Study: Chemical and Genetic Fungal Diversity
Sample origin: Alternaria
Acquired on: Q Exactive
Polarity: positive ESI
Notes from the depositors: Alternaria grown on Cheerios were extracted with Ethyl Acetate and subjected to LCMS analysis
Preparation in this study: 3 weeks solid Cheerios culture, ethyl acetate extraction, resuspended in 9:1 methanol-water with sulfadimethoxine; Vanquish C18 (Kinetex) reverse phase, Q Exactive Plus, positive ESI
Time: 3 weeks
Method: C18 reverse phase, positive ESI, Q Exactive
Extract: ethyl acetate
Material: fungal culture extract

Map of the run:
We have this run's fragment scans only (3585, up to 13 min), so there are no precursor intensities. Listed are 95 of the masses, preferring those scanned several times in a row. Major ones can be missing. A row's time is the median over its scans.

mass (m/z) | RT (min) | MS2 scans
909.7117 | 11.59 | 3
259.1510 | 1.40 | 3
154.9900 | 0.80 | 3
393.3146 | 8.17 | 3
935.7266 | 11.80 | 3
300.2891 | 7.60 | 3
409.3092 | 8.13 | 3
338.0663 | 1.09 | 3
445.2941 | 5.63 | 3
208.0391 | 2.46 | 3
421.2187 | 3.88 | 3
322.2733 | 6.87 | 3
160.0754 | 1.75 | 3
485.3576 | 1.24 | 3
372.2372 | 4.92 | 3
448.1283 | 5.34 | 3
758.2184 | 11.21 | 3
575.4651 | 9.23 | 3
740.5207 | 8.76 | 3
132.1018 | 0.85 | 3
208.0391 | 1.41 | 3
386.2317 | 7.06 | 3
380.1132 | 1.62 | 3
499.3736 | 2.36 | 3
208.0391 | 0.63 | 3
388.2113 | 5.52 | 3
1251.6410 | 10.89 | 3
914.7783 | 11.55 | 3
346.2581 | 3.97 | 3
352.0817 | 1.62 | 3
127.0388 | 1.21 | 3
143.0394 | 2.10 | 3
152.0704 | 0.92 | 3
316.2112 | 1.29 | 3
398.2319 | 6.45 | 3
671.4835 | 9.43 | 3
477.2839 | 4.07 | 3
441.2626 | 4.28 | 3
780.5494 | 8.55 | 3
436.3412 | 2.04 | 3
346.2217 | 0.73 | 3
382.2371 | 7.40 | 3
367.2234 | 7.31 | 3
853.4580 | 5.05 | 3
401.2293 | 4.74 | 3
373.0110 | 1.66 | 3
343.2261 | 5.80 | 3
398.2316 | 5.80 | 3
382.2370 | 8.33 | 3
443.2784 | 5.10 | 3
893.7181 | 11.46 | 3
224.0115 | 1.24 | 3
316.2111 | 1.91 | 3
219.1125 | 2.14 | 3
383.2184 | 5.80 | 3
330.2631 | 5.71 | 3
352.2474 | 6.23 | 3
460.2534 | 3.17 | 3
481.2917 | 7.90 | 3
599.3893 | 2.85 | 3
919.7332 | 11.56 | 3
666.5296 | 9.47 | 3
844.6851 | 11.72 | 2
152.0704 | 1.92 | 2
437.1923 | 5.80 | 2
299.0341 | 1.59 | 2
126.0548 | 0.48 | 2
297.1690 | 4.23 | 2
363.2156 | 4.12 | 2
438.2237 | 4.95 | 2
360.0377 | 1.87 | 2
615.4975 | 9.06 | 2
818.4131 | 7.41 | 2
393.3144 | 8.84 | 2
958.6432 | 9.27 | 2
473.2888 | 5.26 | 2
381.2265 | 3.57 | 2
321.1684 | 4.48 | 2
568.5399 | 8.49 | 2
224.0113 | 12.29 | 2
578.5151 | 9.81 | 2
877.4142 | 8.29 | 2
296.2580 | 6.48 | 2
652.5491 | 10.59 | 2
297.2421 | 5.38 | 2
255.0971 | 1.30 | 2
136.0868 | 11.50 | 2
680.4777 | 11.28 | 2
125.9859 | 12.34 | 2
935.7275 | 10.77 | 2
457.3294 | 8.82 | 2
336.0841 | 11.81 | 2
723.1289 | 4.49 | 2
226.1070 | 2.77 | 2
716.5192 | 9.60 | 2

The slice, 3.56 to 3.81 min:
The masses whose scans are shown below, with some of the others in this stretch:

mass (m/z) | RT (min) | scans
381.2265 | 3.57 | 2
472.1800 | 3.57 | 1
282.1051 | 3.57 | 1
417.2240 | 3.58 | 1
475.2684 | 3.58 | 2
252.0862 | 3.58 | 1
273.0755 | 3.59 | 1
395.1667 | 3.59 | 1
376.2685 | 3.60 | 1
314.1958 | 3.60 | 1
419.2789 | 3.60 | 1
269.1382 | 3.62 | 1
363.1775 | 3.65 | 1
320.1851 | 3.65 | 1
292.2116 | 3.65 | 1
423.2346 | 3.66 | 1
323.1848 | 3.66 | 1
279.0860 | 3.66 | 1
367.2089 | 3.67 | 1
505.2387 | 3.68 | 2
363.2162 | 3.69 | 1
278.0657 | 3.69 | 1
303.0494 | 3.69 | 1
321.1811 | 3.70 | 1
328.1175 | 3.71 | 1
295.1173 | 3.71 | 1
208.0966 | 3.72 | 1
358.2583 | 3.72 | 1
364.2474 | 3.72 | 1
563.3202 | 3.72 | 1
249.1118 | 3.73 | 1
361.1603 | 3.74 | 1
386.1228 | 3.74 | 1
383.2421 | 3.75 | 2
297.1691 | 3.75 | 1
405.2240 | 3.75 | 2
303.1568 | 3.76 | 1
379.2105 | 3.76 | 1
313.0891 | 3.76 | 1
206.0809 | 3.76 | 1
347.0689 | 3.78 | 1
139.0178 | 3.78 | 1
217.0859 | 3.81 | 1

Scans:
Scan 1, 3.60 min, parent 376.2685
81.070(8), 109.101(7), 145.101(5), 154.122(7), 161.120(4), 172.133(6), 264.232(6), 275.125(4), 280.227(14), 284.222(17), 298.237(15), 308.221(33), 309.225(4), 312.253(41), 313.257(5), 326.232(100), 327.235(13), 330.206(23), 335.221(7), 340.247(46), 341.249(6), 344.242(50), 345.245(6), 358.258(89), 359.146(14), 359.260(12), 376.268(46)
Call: Ion C19H38NO6+, likely [M+H]+ of C19H37NO6; structure open. (p = 0.91).
Peak formulas, by exact mass: m/z 81.070 C6H9+; m/z 109.101 C8H13+; m/z 145.101 C11H13+; m/z 154.122 C9H16NO+; m/z 172.133 C9H18NO2+; m/z 264.232 C17H30NO+; m/z 280.227 C17H30NO2+; m/z 284.222 C16H30NO3+; m/z 298.237 C17H32NO3+; m/z 308.221 C18H30NO3+; m/z 312.253 C18H34NO3+; m/z 326.232 C18H32NO4+; m/z 340.247 C19H34NO4+; m/z 344.242 C18H34NO5+; m/z 358.258 C19H36NO5+; m/z 376.268 C19H38NO6+ (precursor)

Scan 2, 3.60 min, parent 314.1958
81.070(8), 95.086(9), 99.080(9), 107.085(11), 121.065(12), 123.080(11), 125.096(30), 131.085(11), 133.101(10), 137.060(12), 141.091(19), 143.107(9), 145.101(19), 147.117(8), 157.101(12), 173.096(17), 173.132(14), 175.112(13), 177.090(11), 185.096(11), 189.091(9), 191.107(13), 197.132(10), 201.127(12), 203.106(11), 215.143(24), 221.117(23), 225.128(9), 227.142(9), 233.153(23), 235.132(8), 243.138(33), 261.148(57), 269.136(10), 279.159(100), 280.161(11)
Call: Ion C16H28NO5+, likely [M+NH4]+ of C16H24O5; structure open. (p = 0.97).
Peak formulas, by exact mass: m/z 81.070 C6H9+; m/z 95.086 C7H11+; m/z 99.080 C6H11O+; m/z 107.085 C8H11+; m/z 121.065 C8H9O+; m/z 123.080 C8H11O+; m/z 125.096 C8H13O+; m/z 131.085 C10H11+; m/z 133.101 C10H13+; m/z 137.060 C8H9O2+; m/z 141.091 C8H13O2+; m/z 143.107 C8H15O2+; m/z 145.101 C11H13+; m/z 147.117 C11H15+; m/z 157.101 C12H13+; m/z 173.132 C13H17+; m/z 185.096 C13H13O+; m/z 197.132 C15H17+; m/z 201.127 C14H17O+; m/z 203.106 C13H15O2+; m/z 215.143 C15H19O+; m/z 221.117 C13H17O3+; m/z 225.128 C16H17O+; m/z 233.153 C15H21O2+; m/z 235.132 C14H19O3+; m/z 243.138 C16H19O2+; m/z 261.148 C16H21O3+; m/z 279.159 C16H23O4+

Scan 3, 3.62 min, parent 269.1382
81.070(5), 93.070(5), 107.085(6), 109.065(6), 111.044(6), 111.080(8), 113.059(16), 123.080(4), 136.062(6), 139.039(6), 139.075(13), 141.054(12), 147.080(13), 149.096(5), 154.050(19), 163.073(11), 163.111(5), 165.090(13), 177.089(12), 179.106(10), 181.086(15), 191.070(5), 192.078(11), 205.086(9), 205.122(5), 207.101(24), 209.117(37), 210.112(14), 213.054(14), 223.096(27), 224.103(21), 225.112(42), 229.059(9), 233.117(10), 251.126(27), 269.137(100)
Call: Ion C14H21O5+, likely [M+H]+ of C14H20O5; structure open. (p = 0.98).
Peak formulas, by exact mass: m/z 81.070 C6H9+; m/z 93.070 C7H9+; m/z 107.085 C8H11+; m/z 109.065 C7H9O+; m/z 111.044 C6H7O2+; m/z 111.080 C7H11O+; m/z 113.059 C6H9O2+; m/z 123.080 C8H11O+; m/z 139.039 C7H7O3+; m/z 139.075 C8H11O2+; m/z 141.054 C7H9O3+; m/z 147.080 C10H11O+; m/z 149.096 C10H13O+; m/z 163.111 C11H15O+; m/z 165.090 C10H13O2+; m/z 179.106 C11H15O2+; m/z 181.086 C10H13O3+; m/z 191.070 C11H11O3+; m/z 192.078 C11H12O3+•; m/z 205.086 C12H13O3+; m/z 205.122 C13H17O2+; m/z 207.101 C12H15O3+; m/z 209.117 C12H17O3+; m/z 223.096 C12H15O4+; m/z 224.103 C12H16O4+•; m/z 225.112 C12H17O4+; m/z 233.117 C14H17O3+; m/z 269.137 C14H21O5+ (precursor)
Candidates for C14H20O5 [M+H]+, with the chance of each: COc1cc(C(C)=CC(C)(O)C(C)O)oc(=O)c1C 0.13; something else 0.87

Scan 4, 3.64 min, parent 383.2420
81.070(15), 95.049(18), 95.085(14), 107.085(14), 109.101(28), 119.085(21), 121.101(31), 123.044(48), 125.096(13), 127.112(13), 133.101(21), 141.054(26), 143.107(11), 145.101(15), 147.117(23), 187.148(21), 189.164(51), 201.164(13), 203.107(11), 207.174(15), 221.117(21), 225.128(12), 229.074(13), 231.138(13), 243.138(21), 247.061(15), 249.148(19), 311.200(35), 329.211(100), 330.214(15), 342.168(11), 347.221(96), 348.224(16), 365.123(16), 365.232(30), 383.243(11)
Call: Composition C21H35O6+; not identified further. (p = 1.00). Likely class: Prenol lipids.
Peak formulas, by exact mass: m/z 81.070 C6H9+; m/z 95.049 C6H7O+; m/z 95.085 C7H11+; m/z 107.085 C8H11+; m/z 109.101 C8H13+; m/z 119.085 C9H11+; m/z 123.044 C7H7O2+; m/z 125.096 C8H13O+; m/z 127.112 C8H15O+; m/z 133.101 C10H13+; m/z 141.054 C7H9O3+; m/z 143.107 C8H15O2+; m/z 145.101 C11H13+; m/z 147.117 C11H15+; m/z 187.148 C14H19+; m/z 189.164 C14H21+; m/z 201.164 C15H21+; m/z 203.107 C13H15O2+; m/z 207.174 C14H23O+; m/z 221.117 C13H17O3+; m/z 249.148 C15H21O3+; m/z 311.200 C21H27O2+; m/z 329.211 C21H29O3+; m/z 347.221 C21H31O4+; m/z 365.232 C21H33O5+; m/z 383.243 C21H35O6+ (precursor)

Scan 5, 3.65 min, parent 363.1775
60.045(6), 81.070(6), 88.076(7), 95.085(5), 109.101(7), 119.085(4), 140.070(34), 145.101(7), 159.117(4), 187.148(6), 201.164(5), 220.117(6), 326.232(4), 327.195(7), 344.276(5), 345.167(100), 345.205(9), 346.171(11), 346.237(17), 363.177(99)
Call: Ion C18H28NaO6+, likely [M+Na]+ of C18H28O6; structure open. (p = 0.89).
Peak formulas, by exact mass: m/z 81.070 C6H9+; m/z 95.085 C7H11+; m/z 109.101 C8H13+; m/z 119.085 C9H11+; m/z 145.101 C11H13+; m/z 159.117 C12H15+; m/z 187.148 C14H19+; m/z 201.164 C15H21+; m/z 345.167 C18H26NaO5+; m/z 363.177 C18H28NaO6+ (precursor)

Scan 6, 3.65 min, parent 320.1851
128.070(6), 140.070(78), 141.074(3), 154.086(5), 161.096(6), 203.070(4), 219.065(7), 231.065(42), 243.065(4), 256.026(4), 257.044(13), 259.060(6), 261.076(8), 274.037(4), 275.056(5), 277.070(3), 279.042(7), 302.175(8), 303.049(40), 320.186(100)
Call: Composition C18H26NO4+; not identified further. This ion alone may not settle the call.

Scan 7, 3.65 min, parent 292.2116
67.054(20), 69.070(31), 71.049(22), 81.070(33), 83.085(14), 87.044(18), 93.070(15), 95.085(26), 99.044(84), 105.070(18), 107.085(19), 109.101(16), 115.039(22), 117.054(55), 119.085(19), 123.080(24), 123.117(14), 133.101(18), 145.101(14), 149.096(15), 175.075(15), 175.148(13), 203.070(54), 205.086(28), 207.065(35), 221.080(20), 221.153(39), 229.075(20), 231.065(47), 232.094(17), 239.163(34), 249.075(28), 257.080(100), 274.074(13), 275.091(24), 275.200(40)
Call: Composition C14H30NO5+; not identified further. (p = 0.93).
Peak formulas, by exact mass: m/z 67.054 C5H7+; m/z 69.070 C5H9+; m/z 71.049 C4H7O+; m/z 81.070 C6H9+; m/z 83.085 C6H11+; m/z 87.044 C4H7O2+; m/z 93.070 C7H9+; m/z 95.085 C7H11+; m/z 99.044 C5H7O2+; m/z 105.070 C8H9+; m/z 107.085 C8H11+; m/z 109.101 C8H13+; m/z 115.039 C5H7O3+; m/z 117.054 C5H9O3+; m/z 119.085 C9H11+; m/z 123.080 C8H11O+; m/z 123.117 C9H15+; m/z 133.101 C10H13+; m/z 145.101 C11H13+; m/z 149.096 C10H13O+; m/z 175.148 C13H19+; m/z 221.153 C14H21O2+; m/z 239.163 C14H23O3+

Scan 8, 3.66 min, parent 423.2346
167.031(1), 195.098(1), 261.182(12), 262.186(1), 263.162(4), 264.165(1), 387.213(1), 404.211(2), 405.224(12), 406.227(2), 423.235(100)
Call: Ion C21H36NaO7+, likely [M+Na]+ of C21H36O7; structure open. (p = 0.97).
Peak formulas, by exact mass: m/z 167.031 C6H8NaO4+; m/z 195.098 C9H16NaO3+; m/z 261.182 C15H26NaO2+; m/z 263.162 C14H24NaO3+; m/z 405.224 C21H34NaO6+; m/z 423.235 C21H36NaO7+ (precursor)

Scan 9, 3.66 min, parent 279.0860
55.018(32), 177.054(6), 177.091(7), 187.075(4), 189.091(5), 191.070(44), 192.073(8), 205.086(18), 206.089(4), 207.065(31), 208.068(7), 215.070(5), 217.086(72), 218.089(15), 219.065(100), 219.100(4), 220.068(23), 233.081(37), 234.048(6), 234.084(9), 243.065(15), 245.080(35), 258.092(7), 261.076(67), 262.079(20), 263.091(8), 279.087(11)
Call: Ion C14H15O6+, likely [M+H]+ of C14H14O6; structure open. (p = 0.82).
Peak formulas, by exact mass: m/z 55.018 C3H3O+; m/z 177.054 C10H9O3+; m/z 177.091 C11H13O2+; m/z 187.075 C12H11O2+; m/z 189.091 C12H13O2+; m/z 191.070 C11H11O3+; m/z 205.086 C12H13O3+; m/z 207.065 C11H11O4+; m/z 215.070 C13H11O3+; m/z 217.086 C13H13O3+; m/z 219.065 C12H11O4+; m/z 233.081 C13H13O4+; m/z 243.065 C14H11O4+; m/z 261.076 C14H13O5+; m/z 279.087 C14H15O6+ (precursor)

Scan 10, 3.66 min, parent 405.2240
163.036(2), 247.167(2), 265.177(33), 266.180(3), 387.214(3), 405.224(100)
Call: Ion C21H34NaO6+, likely [M+Na]+ of C21H34O6; structure open. (p = 0.98).
Peak formulas, by exact mass: m/z 163.036 C7H8NaO3+; m/z 247.167 C14H24NaO2+; m/z 265.177 C14H26NaO3+; m/z 387.214 C21H32NaO5+; m/z 405.224 C21H34NaO6+ (precursor)
Candidates for C21H34O6 [M+Na]+, with the chance of each: BCA 6, CC(CCC(O)C(C)(C)O)C1=CCC(C)(O)C1CC1=C(O)C(O)CCC1=O 0.07; Bicycloalternarene B, CC(=CCCC(C)(O)C1CC2=C(CCC(O)C2=O)O1)CCC(O)C(C)(C)O 0.04; Bicycloalternarene A, CC(C)=CCCC(C)(O)C(O)CCC(C)(O)C1CC2=C(CCC(O)C2=O)O1 0.04; something else 0.85

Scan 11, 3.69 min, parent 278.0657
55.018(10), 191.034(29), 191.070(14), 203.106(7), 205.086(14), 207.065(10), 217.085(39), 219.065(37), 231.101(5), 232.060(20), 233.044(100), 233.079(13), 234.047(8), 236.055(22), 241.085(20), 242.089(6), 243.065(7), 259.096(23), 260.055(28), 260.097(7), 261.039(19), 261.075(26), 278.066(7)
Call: Ion formula probably C13H12NO6+. (p = 0.87).
Peak formulas, by exact mass: m/z 55.018 C3H3O+; m/z 191.034 C10H7O4+; m/z 191.070 C11H11O3+; m/z 207.065 C11H11O4+; m/z 219.065 C12H11O4+; m/z 232.060 C12H10NO4+; m/z 233.044 C12H9O5+; m/z 236.055 C11H10NO5+; m/z 260.055 C13H10NO5+; m/z 261.039 C13H9O6+; m/z 278.066 C13H12NO6+ (precursor)

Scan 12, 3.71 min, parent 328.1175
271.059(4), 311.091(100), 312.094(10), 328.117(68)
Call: Composition C18H18NO5+; not identified further. (p = 1.00).
Peak formulas, by exact mass: m/z 271.059 C15H11O5+; m/z 311.091 C18H15O5+; m/z 328.117 C18H18NO5+ (precursor)

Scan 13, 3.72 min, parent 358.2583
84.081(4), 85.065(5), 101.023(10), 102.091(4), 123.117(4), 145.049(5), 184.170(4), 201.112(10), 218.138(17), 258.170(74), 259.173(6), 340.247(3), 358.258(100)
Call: Ion C19H36NO5+, likely [M+H]+ of C19H35NO5; structure open. (p = 0.98).
Peak formulas, by exact mass: m/z 84.081 C5H10N+; m/z 85.065 C5H9O+; m/z 101.023 C4H5O3+; m/z 102.091 C5H12NO+; m/z 123.117 C9H15+; m/z 145.049 C6H9O4+; m/z 184.170 C11H22NO+; m/z 201.112 C10H17O4+; m/z 218.138 C10H20NO4+; m/z 258.170 C13H24NO4+; m/z 340.247 C19H34NO4+; m/z 358.258 C19H36NO5+ (precursor)
Candidates for C19H35NO5 [M+H]+, with the chance of each: CCCCOC(=O)CCC(=O)OCCN1C(C)(C)CC(O)CC1(C)C (in silico) 0.20; CC(C)COC(=O)CCC(=O)OCCN1C(C)(C)CC(O)CC1(C)C (in silico) 0.03; something else 0.77

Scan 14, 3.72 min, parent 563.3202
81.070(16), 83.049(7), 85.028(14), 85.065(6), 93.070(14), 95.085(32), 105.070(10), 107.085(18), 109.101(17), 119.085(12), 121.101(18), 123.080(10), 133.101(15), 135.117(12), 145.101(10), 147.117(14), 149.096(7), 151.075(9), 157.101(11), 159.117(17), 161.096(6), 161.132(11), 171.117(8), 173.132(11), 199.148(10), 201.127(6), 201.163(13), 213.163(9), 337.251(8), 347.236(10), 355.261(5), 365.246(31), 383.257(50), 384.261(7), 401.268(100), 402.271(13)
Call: Ion C31H47O9+, likely [M+H]+ of C31H46O9; structure open. (p = 0.94).
Peak formulas, by exact mass: m/z 81.070 C6H9+; m/z 83.049 C5H7O+; m/z 85.028 C4H5O2+; m/z 85.065 C5H9O+; m/z 93.070 C7H9+; m/z 95.085 C7H11+; m/z 105.070 C8H9+; m/z 107.085 C8H11+; m/z 109.101 C8H13+; m/z 119.085 C9H11+; m/z 123.080 C8H11O+; m/z 133.101 C10H13+; m/z 135.117 C10H15+; m/z 145.101 C11H13+; m/z 147.117 C11H15+; m/z 149.096 C10H13O+; m/z 151.075 C9H11O2+; m/z 157.101 C12H13+; m/z 159.117 C12H15+; m/z 161.096 C11H13O+; m/z 161.132 C12H17+; m/z 171.117 C13H15+; m/z 173.132 C13H17+; m/z 199.148 C15H19+; m/z 201.127 C14H17O+; m/z 201.163 C15H21+; m/z 213.163 C16H21+; m/z 365.246 C25H33O2+; m/z 383.257 C25H35O3+; m/z 401.268 C25H37O4+

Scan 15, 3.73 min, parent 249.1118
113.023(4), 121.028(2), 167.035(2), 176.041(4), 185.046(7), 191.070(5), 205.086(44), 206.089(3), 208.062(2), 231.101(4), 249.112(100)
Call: Ion C14H17O4+, likely [M+H]+ of C14H16O4; structure open. (p = 0.93).
Peak formulas, by exact mass: m/z 113.023 C5H5O3+; m/z 121.028 C7H5O2+; m/z 191.070 C11H11O3+; m/z 205.086 C12H13O3+; m/z 231.101 C14H15O3+; m/z 249.112 C14H17O4+ (precursor)

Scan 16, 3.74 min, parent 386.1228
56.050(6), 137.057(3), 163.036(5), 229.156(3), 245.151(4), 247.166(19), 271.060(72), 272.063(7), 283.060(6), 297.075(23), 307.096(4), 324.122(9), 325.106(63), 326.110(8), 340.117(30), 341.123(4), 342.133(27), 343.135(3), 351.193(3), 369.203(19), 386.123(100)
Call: Composition C20H20NO7+; not identified further. (p = 0.92).
Peak formulas, by exact mass: m/z 56.050 C3H6N+; m/z 271.060 C15H11O5+; m/z 283.060 C16H11O5+; m/z 297.075 C17H13O5+; m/z 307.096 C19H15O4+; m/z 324.122 C19H18NO4+; m/z 325.106 C19H17O5+; m/z 340.117 C19H18NO5+; m/z 342.133 C19H20NO5+; m/z 386.123 C20H20NO7+ (precursor)

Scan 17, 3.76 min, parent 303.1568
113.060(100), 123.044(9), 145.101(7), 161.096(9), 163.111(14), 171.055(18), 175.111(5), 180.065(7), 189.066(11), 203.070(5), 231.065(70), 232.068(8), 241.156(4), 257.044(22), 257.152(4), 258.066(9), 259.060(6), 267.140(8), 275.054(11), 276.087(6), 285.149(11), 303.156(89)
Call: Low-mass fragments fit 163.111 C11H15O+, 145.101 C11H13+, 123.044 C7H7O2+, 113.060 C6H9O2+. Formula: undetermined. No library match.

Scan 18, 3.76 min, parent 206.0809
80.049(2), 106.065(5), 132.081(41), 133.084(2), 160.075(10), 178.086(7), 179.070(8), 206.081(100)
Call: Composition C11H12NO3+; not identified further. (p = 0.98).
Peak formulas, by exact mass: m/z 80.049 C5H6N+; m/z 106.065 C7H8N+; m/z 132.081 C9H10N+; m/z 160.075 C10H10NO+; m/z 178.086 C10H12NO2+; m/z 179.070 C10H11O3+; m/z 206.081 C11H12NO3+ (precursor)

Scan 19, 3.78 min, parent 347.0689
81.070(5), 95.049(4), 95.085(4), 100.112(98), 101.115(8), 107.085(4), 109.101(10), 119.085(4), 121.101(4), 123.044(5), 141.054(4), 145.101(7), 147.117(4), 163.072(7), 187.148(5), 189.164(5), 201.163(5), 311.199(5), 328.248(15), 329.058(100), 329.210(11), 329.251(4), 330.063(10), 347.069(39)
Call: Composition C16H15N2O5S+; not identified further. This ion alone may not settle the call.

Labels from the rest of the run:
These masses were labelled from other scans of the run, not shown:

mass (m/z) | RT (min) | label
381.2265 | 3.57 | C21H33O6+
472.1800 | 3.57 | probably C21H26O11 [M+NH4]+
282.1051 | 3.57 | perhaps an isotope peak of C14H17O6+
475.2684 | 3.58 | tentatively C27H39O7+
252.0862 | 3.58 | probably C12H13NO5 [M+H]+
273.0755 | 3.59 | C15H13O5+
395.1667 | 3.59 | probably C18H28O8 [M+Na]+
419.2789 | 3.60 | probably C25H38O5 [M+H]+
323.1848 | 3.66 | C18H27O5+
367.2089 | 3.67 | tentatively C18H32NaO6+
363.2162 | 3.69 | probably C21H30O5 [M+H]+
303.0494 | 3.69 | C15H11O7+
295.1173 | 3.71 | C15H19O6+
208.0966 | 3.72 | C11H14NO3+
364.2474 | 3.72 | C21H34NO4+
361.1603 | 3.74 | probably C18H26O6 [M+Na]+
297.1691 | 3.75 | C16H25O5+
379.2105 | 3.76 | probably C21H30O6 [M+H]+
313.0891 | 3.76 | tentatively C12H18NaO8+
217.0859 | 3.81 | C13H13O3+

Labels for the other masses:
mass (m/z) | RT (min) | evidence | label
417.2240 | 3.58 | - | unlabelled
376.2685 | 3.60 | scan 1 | probably C19H37NO6 [M+H]+
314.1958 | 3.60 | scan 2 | probably C16H24O5 [M+NH4]+
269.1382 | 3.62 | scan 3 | probably C14H20O5 [M+H]+
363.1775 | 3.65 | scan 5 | probably C18H28O6 [M+Na]+
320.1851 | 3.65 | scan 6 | probably C18H26NO4+
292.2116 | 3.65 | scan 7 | C14H30NO5+
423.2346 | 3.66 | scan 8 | probably C21H36O7 [M+Na]+
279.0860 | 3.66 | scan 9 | probably C14H14O6 [M+H]+
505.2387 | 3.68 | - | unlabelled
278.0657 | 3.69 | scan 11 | tentatively C13H12NO6+
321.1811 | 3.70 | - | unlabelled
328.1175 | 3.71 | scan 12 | C18H18NO5+
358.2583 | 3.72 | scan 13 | probably C19H35NO5 [M+H]+
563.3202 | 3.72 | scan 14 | probably C31H46O9 [M+H]+
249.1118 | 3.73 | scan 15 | probably C14H16O4 [M+H]+
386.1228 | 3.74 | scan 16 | C20H20NO7+
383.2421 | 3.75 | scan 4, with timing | probably [M+H]+ of the molecule that gives 405.2240 (C21H34O6)
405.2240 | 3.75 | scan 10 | probably C21H34O6 [M+Na]+
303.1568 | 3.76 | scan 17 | unlabelled
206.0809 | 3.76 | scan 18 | C11H12NO3+
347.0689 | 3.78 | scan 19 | probably C16H15N2O5S+
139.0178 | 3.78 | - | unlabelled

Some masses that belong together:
- At 3.75 min, 2 masses probably come from one molecule, C21H34O6: 405.2240 [M+Na]+ and 383.2421 [M+H]+.